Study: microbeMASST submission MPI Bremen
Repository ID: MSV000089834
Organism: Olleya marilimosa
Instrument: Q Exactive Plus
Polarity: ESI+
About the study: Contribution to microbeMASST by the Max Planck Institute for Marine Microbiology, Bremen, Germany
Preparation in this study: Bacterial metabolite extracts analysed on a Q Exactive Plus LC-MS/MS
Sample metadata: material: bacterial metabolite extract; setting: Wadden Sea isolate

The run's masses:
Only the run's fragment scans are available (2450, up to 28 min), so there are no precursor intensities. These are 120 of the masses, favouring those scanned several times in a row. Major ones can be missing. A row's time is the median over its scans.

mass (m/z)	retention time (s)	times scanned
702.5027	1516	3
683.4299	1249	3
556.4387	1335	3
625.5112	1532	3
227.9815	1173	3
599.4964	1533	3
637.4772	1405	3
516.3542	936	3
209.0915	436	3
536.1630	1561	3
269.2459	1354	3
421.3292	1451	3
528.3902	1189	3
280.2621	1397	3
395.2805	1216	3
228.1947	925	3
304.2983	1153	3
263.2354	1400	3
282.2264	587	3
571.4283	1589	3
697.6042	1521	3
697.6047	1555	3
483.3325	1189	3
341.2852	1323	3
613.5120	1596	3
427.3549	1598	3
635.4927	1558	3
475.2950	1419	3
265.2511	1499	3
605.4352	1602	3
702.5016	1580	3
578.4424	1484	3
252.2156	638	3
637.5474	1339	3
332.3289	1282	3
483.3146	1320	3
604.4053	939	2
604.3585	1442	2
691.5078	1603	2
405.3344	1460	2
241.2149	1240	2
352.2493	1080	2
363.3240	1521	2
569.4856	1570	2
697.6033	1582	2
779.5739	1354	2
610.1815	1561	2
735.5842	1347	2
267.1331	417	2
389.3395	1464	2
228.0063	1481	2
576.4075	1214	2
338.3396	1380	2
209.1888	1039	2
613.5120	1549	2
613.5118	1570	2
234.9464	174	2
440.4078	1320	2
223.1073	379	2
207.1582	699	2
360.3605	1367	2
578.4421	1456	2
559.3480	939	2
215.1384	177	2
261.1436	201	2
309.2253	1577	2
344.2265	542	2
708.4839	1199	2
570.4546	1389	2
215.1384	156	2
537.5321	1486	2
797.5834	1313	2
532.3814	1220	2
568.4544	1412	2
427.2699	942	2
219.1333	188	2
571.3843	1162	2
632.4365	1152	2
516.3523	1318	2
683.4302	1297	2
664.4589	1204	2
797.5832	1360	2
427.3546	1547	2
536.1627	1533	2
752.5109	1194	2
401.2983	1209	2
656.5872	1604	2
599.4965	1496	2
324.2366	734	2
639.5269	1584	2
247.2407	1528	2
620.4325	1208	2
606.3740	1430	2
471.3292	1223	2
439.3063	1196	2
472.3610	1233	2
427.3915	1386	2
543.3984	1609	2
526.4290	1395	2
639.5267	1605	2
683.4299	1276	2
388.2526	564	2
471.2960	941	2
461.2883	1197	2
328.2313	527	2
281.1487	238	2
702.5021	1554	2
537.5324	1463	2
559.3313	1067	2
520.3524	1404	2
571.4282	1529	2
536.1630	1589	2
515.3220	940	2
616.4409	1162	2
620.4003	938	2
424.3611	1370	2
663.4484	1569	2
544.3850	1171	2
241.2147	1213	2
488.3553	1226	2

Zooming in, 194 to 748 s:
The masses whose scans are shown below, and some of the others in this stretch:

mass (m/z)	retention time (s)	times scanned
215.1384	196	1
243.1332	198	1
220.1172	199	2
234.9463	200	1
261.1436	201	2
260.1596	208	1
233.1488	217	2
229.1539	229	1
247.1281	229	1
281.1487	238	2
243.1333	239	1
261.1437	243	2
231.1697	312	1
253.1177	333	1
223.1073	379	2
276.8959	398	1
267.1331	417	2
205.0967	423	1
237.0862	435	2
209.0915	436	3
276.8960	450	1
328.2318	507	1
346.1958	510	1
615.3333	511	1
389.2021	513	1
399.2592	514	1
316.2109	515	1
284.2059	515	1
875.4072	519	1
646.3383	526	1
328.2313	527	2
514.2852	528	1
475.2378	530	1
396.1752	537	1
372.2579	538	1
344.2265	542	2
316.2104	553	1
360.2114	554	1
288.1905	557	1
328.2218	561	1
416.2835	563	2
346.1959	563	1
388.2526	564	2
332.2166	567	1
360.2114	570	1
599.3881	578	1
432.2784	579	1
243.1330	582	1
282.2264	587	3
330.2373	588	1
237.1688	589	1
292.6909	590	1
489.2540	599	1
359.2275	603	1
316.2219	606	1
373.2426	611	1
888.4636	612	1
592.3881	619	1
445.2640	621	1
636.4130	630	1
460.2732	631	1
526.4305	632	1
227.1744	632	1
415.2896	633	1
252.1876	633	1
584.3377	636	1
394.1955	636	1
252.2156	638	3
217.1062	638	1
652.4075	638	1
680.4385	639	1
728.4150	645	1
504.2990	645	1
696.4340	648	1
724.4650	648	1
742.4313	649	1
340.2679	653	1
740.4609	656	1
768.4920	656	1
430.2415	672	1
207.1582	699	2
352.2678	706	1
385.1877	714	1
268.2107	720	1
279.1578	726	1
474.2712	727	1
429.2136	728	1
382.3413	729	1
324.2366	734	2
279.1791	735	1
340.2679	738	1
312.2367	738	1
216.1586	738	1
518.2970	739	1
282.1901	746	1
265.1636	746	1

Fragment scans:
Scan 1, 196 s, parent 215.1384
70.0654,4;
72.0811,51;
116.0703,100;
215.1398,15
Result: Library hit: Valylproline; C10H18N2O3; [M+H]+; C(=O)(C(N)C(C)C)N1CCCC1C(=O)O. No standard was run, so an isomer is possible.

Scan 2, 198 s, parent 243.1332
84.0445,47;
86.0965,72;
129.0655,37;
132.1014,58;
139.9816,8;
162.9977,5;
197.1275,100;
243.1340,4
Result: Ion formula C11H19N2O4+; adduct and structure open.

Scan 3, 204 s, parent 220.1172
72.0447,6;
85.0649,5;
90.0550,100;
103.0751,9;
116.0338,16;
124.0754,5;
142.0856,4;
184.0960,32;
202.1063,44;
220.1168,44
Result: pantothenic acid, C9H17NO5, [M+H]+, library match (level 2). SMILES CC(C)(CO)C(O)C(=O)NCCC(=O)O A positional isomer or stereoisomer could give the same spectrum.

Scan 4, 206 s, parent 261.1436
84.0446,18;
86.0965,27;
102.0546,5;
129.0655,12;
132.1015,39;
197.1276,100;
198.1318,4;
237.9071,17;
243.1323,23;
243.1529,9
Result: Tentatively Glu-Leu, CC(C)CC(NC(=O)C(N)CCC(=O)O)C(=O)O or a related isomer (C11H20N2O5, [M+H]+). Likely class: Carboxylic acids and derivatives.

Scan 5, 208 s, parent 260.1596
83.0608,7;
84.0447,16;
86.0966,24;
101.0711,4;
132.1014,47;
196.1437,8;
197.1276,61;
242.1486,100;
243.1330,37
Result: C11H22N3O4+; most likely C11H21N3O4 as [M+H]+. No structure assigned.
Structure candidates for C11H21N3O4 [M+H]+, most likely first:
  Gln-Ile, CCC(C)C(NC(=O)C(N)CCC(N)=O)C(=O)O, p=10%
  Gln-Leu, CC(C)CC(NC(=O)C(N)CCC(N)=O)C(=O)O, p=6%
  none of these, p=84%

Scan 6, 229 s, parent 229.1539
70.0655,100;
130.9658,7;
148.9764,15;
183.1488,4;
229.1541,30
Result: Tentatively Pro-ile, CCC(C)C(NC(=O)C1CCCN1)C(=O)O or a related isomer (C11H20N2O3, [M+H]+).
Structure candidates for C11H20N2O3 [M+H]+, most likely first:
  Pro-ile, CCC(C)C(NC(=O)C1CCCN1)C(=O)O, p=49%
  none of these, p=51%

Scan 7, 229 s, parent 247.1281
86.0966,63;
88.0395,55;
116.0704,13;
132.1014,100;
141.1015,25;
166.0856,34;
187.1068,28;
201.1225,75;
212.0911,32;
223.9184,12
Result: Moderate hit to aspartylleucine, CC(C)CC(NC(=O)C(N)CC(=O)O)C(=O)O; C10H18N2O5 as [M+H]+. The formula is firmer than the structure.

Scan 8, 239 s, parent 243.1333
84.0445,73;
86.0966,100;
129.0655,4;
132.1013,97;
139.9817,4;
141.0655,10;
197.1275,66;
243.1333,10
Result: Ion formula C11H19N2O4+; adduct and structure open.

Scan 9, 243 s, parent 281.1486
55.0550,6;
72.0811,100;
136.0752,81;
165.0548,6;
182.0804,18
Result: Val-Tyr, C14H20N2O4, [M+H]+, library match (level 2). SMILES c1(O)ccc(CC(NC(=O)C(N)C(C)C)C(=O)O)cc1

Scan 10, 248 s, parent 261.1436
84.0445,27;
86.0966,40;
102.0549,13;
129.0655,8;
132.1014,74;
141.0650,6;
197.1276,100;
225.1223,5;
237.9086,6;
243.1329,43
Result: Tentatively Glu-Leu, CC(C)CC(NC(=O)C(N)CCC(=O)O)C(=O)O or a related isomer (C11H20N2O5, [M+H]+).
Structure candidates for C11H20N2O5 [M+H]+, most likely first:
  Glu-Leu, CC(C)CC(NC(=O)C(N)CCC(=O)O)C(=O)O, p=46%
  glutamylisoleucine, CCC(C)C(NC(=O)C(N)CCC(=O)O)C(=O)O, p=4%
  none of these, p=50%

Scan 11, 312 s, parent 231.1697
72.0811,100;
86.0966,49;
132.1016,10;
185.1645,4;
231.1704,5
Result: [M+H]+ of ValylIsoleucine (C11H22N2O3); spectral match. CCC(C)C(NC(=O)C(N)C(C)C)C(=O)O No standard was run, so an isomer is possible.

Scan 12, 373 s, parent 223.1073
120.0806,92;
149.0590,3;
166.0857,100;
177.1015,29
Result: Glycyl-phenylalanine, NCC(=O)NC(Cc1ccccc1)C(=O)O or a close isomer (C11H14N2O3, [M+H]+).

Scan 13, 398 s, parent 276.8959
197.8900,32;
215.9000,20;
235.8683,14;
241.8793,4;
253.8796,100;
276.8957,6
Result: Likely inorganic or metal-containing ion.

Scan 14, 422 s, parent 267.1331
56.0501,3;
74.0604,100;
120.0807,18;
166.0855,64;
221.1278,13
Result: C13H18N2O4, seen as [M+H]+. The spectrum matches H-Thr-Phe-OH, CC(O)C(N)C(=O)NC(Cc1ccccc1)C(=O)O (MSI level 2).

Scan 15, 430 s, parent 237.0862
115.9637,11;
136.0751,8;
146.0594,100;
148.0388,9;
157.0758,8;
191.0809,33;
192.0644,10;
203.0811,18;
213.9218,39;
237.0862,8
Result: C11H13N2O4+; most likely C11H12N2O4 as [M+H]+. No structure assigned.
Structure candidates for C11H12N2O4 [M+H]+, most likely first:
  Formylkynurenine, NC(CC(=O)c1ccccc1NC=O)C(=O)O, p=36%
  3-(3-hydroxy-2-oxo-2,3-dihydro-1H-indol-3-yl)-alanine, NC(CC1(O)C(=O)Nc2ccccc21)C(=O)O, p=11%
  O=C(O)C1CC2(O)c3ccccc3NC2(O)N1, p=7%
  4-(2-aminophenyl)-2-formamido-4-oxobutanoic acid, Nc1ccccc1C(=O)CC(NC=O)C(=O)O, p=6%
  2-amino-3-(3,4-dihydroxyindol-3-yl)propanoic acid, NC(CC1(O)C=Nc2cccc(O)c21)C(=O)O, p=6%
  none of these, p=34%

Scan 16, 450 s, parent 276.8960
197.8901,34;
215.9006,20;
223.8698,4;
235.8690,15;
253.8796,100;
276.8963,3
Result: Likely inorganic or metal-containing ion.

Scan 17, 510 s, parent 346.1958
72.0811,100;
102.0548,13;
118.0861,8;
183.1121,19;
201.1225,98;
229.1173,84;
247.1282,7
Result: C15H28N3O6+; most likely C15H27N3O6 as [M+H]+. No structure assigned.
Structure candidates for C15H27N3O6 [M+H]+, most likely first:
  Val-Glu-Val, CC(C)C(N)C(=O)NC(CCC(=O)O)C(=O)NC(C(=O)O)C(C)C, p=28%
  Glu-Val-Val, CC(C)C(NC(=O)C(NC(=O)C(N)CCC(=O)O)C(C)C)C(=O)O, p=10%
  none of these, p=62%

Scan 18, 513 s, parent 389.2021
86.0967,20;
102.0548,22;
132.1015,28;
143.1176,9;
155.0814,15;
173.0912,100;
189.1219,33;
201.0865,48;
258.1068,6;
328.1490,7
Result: C16H29N4O7+; most likely C16H28N4O7 as [M+H]+. No structure assigned.

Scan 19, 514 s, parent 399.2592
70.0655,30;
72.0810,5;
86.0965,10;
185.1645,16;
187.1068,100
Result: C19H35N4O5+; most likely C19H34N4O5 as [M+H]+. No structure assigned.
Structure candidates for C19H34N4O5 [M+H]+, most likely first:
  CC(C)CC(N)C(=O)NC(C(=O)N1CCCC1C(=O)NC(C)C(=O)O)C(C)C (in silico), p=6%
  CCC(C)C(N)C(=O)NC(C(=O)N1CCCC1C(=O)NC(C)C(=O)O)C(C)C (in silico), p=4%
  CCC(C)C(NC(=O)C(N)C(C)C)C(=O)N1CCCC1C(=O)NC(C)C(=O)O (in silico), p=4%
  none of these, p=86%

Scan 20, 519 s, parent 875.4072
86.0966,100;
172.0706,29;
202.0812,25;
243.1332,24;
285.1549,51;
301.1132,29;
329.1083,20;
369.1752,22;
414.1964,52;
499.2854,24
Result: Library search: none. No confident formula. Small ions: 172.0706 C6H10N3O3+, 86.0966 C5H12N+. Possible markers: 86.0966 (leucine or isoleucine immonium).

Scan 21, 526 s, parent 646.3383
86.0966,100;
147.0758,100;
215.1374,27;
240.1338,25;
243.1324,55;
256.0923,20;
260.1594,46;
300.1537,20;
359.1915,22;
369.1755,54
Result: Best ion formula, uncertain: C27H48N7O11+.

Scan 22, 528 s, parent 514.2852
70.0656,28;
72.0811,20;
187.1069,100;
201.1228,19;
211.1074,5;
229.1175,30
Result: Best ion formula, uncertain: C23H40N5O8+.

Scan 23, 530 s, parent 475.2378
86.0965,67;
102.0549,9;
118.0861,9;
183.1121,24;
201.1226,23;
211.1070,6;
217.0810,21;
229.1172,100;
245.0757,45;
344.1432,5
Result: C20H35N4O9+; most likely C20H34N4O9 as [M+H]+. No structure assigned. Likely class: Polypeptides.
Structure candidates for C20H34N4O9 [M+H]+, most likely first:
  CC(C)CC(N)C(=O)NC(CC(=O)O)C(=O)NC(CCC(=O)O)C(=O)NC(C(=O)O)C(C)C (in silico), p=10%
  CCC(C)C(N)C(=O)NC(CC(=O)O)C(=O)NC(CCC(=O)O)C(=O)NC(C(=O)O)C(C)C (in silico), p=7%
  none of these, p=83%

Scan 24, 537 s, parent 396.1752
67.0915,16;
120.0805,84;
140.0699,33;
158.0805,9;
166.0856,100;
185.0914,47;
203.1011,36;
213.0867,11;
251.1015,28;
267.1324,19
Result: [M+H]+ of C18H25N3O7; probably Glu-Thr-Phe, CC(O)C(NC(=O)C(N)CCC(=O)O)C(=O)NC(Cc1ccccc1)C(=O)O or a near isomer.

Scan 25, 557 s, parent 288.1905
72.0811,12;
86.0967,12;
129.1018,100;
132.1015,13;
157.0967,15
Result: C13H26N3O4+; most likely C13H25N3O4 as [M+H]+. No structure assigned.
Structure candidates for C13H25N3O4 [M+H]+, most likely first:
  Gly-Val-Leu, CC(C)CC(NC(=O)C(NC(=O)CN)C(C)C)C(=O)O, p=32%
  Gly-Val-Ile, CCC(C)C(NC(=O)C(NC(=O)CN)C(C)C)C(=O)O, p=7%
  none of these, p=61%

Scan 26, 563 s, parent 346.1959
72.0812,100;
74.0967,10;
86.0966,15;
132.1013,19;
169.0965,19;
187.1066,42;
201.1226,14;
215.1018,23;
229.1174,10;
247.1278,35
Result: C15H28N3O6+; most likely C15H27N3O6 as [M+H]+. No structure assigned.
Structure candidates for C15H27N3O6 [M+H]+, most likely first:
  Val-Asp-Ile, CCC(C)C(NC(=O)C(CC(=O)O)NC(=O)C(N)C(C)C)C(=O)O, p=9%
  Val-Asp-Leu, CC(C)CC(NC(=O)C(CC(=O)O)NC(=O)C(N)C(C)C)C(=O)O, p=7%
  none of these, p=84%

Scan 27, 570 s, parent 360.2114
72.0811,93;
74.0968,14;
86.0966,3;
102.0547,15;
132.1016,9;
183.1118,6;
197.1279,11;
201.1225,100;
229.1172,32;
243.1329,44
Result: C16H30N3O6+; most likely C16H29N3O6 as [M+H]+. No structure assigned.

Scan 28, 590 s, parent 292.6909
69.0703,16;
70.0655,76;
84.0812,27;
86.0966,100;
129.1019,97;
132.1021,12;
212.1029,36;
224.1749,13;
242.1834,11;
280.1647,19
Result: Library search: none. No confident formula. Small ions: 86.0966 C5H12N+, 84.0812 C5H10N+, 70.0655 C4H8N+, 69.0703 C5H9+. Possible markers: 86.0966 (leucine or isoleucine immonium), 84.0812 (lysine or pipecolate immonium), 70.0655 (proline immonium).

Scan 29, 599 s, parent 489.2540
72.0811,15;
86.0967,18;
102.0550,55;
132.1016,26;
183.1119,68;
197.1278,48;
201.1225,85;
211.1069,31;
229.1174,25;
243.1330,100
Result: Ion formula C21H37N4O9+; adduct and structure open.

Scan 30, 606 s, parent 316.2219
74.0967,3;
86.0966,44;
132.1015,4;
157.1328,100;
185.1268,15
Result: C15H30N3O4+; most likely C15H29N3O4 as [M+H]+. No structure assigned.
Structure candidates for C15H29N3O4 [M+H]+, most likely first:
  Ala-Ile-Ile, CCC(C)C(NC(=O)C(NC(=O)C(C)N)C(C)CC)C(=O)O, p=8%
  Ala-Ile-Leu, CCC(C)C(NC(=O)C(C)N)C(=O)NC(CC(C)C)C(=O)O, p=6%
  Ala-Leu-Ile, CCC(C)C(NC(=O)C(CC(C)C)NC(=O)C(C)N)C(=O)O, p=5%
  Ala-Leu-Leu, CC(C)CC(NC(=O)C(CC(C)C)NC(=O)C(C)N)C(=O)O, p=3%
  none of these, p=78%

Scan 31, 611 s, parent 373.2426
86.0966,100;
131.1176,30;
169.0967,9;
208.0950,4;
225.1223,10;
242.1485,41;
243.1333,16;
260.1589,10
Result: C17H33N4O5+; most likely C17H32N4O5 as [M+H]+. No structure assigned.

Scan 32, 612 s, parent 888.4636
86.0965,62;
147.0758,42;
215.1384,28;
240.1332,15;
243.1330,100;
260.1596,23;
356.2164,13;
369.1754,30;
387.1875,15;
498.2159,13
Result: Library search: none. No confident formula. Small ions: 147.0758 C5H11N2O3+, 86.0965 C5H12N+. Possible markers: 86.0965 (leucine or isoleucine immonium).

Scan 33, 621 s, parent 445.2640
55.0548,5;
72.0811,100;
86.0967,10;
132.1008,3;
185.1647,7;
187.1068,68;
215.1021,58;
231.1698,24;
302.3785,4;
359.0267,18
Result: C20H37N4O7+; most likely C20H36N4O7 as [M+H]+. No structure assigned.

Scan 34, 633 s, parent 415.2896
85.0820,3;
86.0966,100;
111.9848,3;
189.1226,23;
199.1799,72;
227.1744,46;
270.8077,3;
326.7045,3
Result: C20H39N4O5+; most likely C20H38N4O5 as [M+H]+. No structure assigned.

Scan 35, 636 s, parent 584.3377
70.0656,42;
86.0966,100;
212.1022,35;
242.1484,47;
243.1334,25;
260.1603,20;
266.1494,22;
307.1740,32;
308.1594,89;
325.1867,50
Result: C26H46N7O8+; most likely C26H45N7O8 as [M+H]+. No structure assigned. Likely class: Polypeptides.

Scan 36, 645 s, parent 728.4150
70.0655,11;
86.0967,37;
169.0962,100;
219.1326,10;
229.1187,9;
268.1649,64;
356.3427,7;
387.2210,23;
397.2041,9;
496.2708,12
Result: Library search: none. No confident formula. Small ions: 86.0967 C5H12N+, 70.0655 C4H8N+. Possible markers: 86.0967 (leucine or isoleucine immonium).

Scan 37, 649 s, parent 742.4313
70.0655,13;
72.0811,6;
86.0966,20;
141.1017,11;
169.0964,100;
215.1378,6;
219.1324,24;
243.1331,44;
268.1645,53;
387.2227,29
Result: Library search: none. No confident formula. Small ions: 86.0966 C5H12N+, 72.0811 C4H10N+, 70.0655 C4H8N+. Possible markers: 86.0966 (leucine or isoleucine immonium).

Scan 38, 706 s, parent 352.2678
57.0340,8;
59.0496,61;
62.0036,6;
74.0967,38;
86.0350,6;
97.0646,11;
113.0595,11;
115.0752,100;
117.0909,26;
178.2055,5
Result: Ion formula C17H38NO6+; adduct and structure open.

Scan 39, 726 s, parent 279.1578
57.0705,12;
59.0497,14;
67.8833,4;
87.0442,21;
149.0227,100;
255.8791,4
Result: C16H23O4+; most likely C16H22O4 as [M+H]+. No structure assigned.

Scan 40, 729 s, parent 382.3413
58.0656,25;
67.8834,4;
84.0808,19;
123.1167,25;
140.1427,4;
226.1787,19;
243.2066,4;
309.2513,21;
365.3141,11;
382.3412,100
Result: C22H44N3O2+; most likely C22H43N3O2 as [M+H]+. No structure assigned. Likely class: Fatty Acyls.

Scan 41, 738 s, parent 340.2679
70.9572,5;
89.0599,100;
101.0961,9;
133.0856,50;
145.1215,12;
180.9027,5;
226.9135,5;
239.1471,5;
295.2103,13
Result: C16H38NO6+; most likely C16H34O6 as [M+NH4]+. No structure assigned. Likely class: Organooxygen compounds.
Structure candidates for C16H34O6 [M+NH4]+, most likely first:
  CCCCOCCOCCOCCOCCOCCOCC, p=8%
  2-[2-[2-[2-(2-hexoxyethoxy)ethoxy]ethoxy]ethoxy]ethanol, CCCCCCOCCOCCOCCOCCOCCO, p=8%
  none of these, p=84%

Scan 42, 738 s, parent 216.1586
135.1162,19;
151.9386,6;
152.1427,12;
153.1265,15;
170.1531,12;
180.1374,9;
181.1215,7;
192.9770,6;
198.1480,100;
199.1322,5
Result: C11H22NO3+; most likely C11H21NO3 as [M+H]+. No structure assigned.
Structure candidates for C11H21NO3 [M+H]+, most likely first:
  11-amino-11-oxoundecanoic acid, NC(=O)CCCCCCCCCC(=O)O (in silico), p=19%
  11-amino-2-oxoundecanoic acid, NCCCCCCCCCC(=O)C(=O)O, p=3%
  none of these, p=78%

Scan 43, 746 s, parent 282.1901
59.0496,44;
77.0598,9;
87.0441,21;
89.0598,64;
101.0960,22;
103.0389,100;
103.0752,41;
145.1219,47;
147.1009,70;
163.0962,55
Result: C12H28NO6+; most likely C12H24O6 as [M+NH4]+. No structure assigned.
Structure candidates for C12H24O6 [M+NH4]+, most likely first:
  2-[2-[2-(2-butoxyethoxy)ethoxy]ethoxy]acetic acid, CCCCOCCOCCOCCOCC(=O)O, p=51%
  none of these, p=49%

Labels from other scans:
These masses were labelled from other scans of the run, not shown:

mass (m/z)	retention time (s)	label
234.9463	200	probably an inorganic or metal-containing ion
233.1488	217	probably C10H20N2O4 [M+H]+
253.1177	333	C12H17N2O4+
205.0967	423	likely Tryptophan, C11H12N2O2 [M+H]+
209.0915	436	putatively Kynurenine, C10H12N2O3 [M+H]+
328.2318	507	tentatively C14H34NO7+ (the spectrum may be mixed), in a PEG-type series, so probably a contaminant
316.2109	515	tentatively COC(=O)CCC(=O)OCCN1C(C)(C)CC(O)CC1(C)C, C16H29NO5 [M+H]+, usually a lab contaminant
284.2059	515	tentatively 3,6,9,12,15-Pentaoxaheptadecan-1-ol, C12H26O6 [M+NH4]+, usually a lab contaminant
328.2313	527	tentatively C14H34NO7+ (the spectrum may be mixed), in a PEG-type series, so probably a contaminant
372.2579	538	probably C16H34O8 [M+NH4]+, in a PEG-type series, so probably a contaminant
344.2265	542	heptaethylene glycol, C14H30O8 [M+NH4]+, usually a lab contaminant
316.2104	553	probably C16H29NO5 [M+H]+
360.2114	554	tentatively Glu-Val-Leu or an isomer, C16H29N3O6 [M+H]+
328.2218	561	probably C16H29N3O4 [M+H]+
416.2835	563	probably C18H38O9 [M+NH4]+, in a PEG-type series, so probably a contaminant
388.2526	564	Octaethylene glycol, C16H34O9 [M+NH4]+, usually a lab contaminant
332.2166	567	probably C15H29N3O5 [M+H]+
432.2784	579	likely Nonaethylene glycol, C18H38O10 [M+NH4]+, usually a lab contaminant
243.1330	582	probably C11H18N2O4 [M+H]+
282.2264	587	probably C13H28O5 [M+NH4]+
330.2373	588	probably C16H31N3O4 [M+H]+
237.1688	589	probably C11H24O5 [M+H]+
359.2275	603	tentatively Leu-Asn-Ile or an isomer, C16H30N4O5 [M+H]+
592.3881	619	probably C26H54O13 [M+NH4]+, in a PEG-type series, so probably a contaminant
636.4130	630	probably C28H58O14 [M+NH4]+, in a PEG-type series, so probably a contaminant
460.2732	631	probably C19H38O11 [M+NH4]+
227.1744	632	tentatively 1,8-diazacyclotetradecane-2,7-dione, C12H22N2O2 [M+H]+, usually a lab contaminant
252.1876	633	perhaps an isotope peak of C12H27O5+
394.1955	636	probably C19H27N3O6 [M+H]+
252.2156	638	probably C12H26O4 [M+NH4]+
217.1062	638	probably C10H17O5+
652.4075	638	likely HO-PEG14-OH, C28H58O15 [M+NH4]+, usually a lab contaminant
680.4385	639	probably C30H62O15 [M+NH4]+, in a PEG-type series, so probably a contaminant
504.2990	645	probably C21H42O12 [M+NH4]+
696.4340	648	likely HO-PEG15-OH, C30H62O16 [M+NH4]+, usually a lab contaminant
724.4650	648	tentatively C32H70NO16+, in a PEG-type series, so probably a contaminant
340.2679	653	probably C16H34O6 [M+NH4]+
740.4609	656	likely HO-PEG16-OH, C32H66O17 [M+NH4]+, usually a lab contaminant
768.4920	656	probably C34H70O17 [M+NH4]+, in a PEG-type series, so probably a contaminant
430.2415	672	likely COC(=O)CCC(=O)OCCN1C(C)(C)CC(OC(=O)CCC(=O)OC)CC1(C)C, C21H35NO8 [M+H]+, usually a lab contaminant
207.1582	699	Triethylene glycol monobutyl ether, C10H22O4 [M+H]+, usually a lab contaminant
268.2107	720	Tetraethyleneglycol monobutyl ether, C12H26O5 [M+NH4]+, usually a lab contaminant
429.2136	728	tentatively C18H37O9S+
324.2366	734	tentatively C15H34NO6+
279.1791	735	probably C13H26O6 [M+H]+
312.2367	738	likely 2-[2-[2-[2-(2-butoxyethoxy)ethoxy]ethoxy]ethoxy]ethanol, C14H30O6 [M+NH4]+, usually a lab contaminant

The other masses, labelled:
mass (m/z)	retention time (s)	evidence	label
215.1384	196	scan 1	putatively Valylproline, C10H18N2O3 [M+H]+
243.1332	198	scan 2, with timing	probably [M+H-H2O]+ of the molecule that gives 261.1436 (tentatively Glu-Leu or an isomer)
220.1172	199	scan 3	putatively pantothenic acid, C9H17NO5 [M+H]+
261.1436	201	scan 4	tentatively Glu-Leu or an isomer, C11H20N2O5 [M+H]+
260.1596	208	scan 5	probably C11H21N3O4 [M+H]+
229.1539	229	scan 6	tentatively Pro-ile or an isomer, C11H20N2O3 [M+H]+
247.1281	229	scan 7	tentatively aspartylleucine or an isomer, C10H18N2O5 [M+H]+
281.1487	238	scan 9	putatively Val-Tyr, C14H20N2O4 [M+H]+
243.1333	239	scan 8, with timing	probably [M+H-H2O]+ of the molecule that gives 261.1437 (tentatively Glu-Leu or an isomer)
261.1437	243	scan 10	tentatively Glu-Leu or an isomer, C11H20N2O5 [M+H]+
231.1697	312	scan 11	putatively ValylIsoleucine or an isomer, C11H22N2O3 [M+H]+
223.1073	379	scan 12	Glycyl-phenylalanine or an isomer, C11H14N2O3 [M+H]+
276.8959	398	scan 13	probably an inorganic or metal-containing ion
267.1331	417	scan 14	putatively H-Thr-Phe-OH, C13H18N2O4 [M+H]+
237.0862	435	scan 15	probably C11H12N2O4 [M+H]+
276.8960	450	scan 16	probably an inorganic or metal-containing ion
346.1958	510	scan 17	probably C15H27N3O6 [M+H]+
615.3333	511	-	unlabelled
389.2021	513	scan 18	probably C16H28N4O7 [M+H]+
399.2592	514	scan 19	probably C19H34N4O5 [M+H]+
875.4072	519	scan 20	unlabelled
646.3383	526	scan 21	tentatively C27H48N7O11+
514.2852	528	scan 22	tentatively C23H40N5O8+
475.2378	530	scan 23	probably C20H34N4O9 [M+H]+
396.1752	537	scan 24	likely Glu-Thr-Phe or an isomer, C18H25N3O7 [M+H]+
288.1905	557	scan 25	probably C13H25N3O4 [M+H]+
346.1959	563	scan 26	probably C15H27N3O6 [M+H]+
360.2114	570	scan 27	probably C16H29N3O6 [M+H]+
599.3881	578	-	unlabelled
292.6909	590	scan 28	unlabelled
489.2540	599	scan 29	C21H37N4O9+
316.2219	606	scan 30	probably C15H29N3O4 [M+H]+
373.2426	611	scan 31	probably C17H32N4O5 [M+H]+
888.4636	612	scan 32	unlabelled
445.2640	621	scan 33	probably C20H36N4O7 [M+H]+
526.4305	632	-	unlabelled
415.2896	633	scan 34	probably C20H38N4O5 [M+H]+
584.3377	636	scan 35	probably C26H45N7O8 [M+H]+
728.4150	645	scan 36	unlabelled
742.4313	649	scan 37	unlabelled
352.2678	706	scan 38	C17H38NO6+
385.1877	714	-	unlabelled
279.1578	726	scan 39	probably C16H22O4 [M+H]+
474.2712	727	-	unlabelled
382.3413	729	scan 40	probably C22H43N3O2 [M+H]+
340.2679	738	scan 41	probably C16H34O6 [M+NH4]+
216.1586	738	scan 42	probably C11H21NO3 [M+H]+
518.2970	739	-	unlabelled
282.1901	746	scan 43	probably C12H24O6 [M+NH4]+, in a PEG-type series, so probably a contaminant
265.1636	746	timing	probably [M+H]+ of the molecule that gives 282.1901 (C12H24O6), in a PEG-type series, so probably a contaminant

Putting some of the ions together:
- At 201 s, 2 masses probably come from one molecule, tentatively Glu-Leu or an isomer (C11H20N2O5): 261.1436 [M+H]+ and 243.1332 [M+H-H2O]+.
- At 243 s, 2 masses probably come from one molecule, tentatively Glu-Leu or an isomer (C11H20N2O5): 261.1437 [M+H]+ and 243.1333 [M+H-H2O]+.
- At 746 s, 2 masses probably come from one molecule, C12H24O6, in a PEG-type series, so probably a contaminant: 282.1901 [M+NH4]+ and 265.1636 [M+H]+.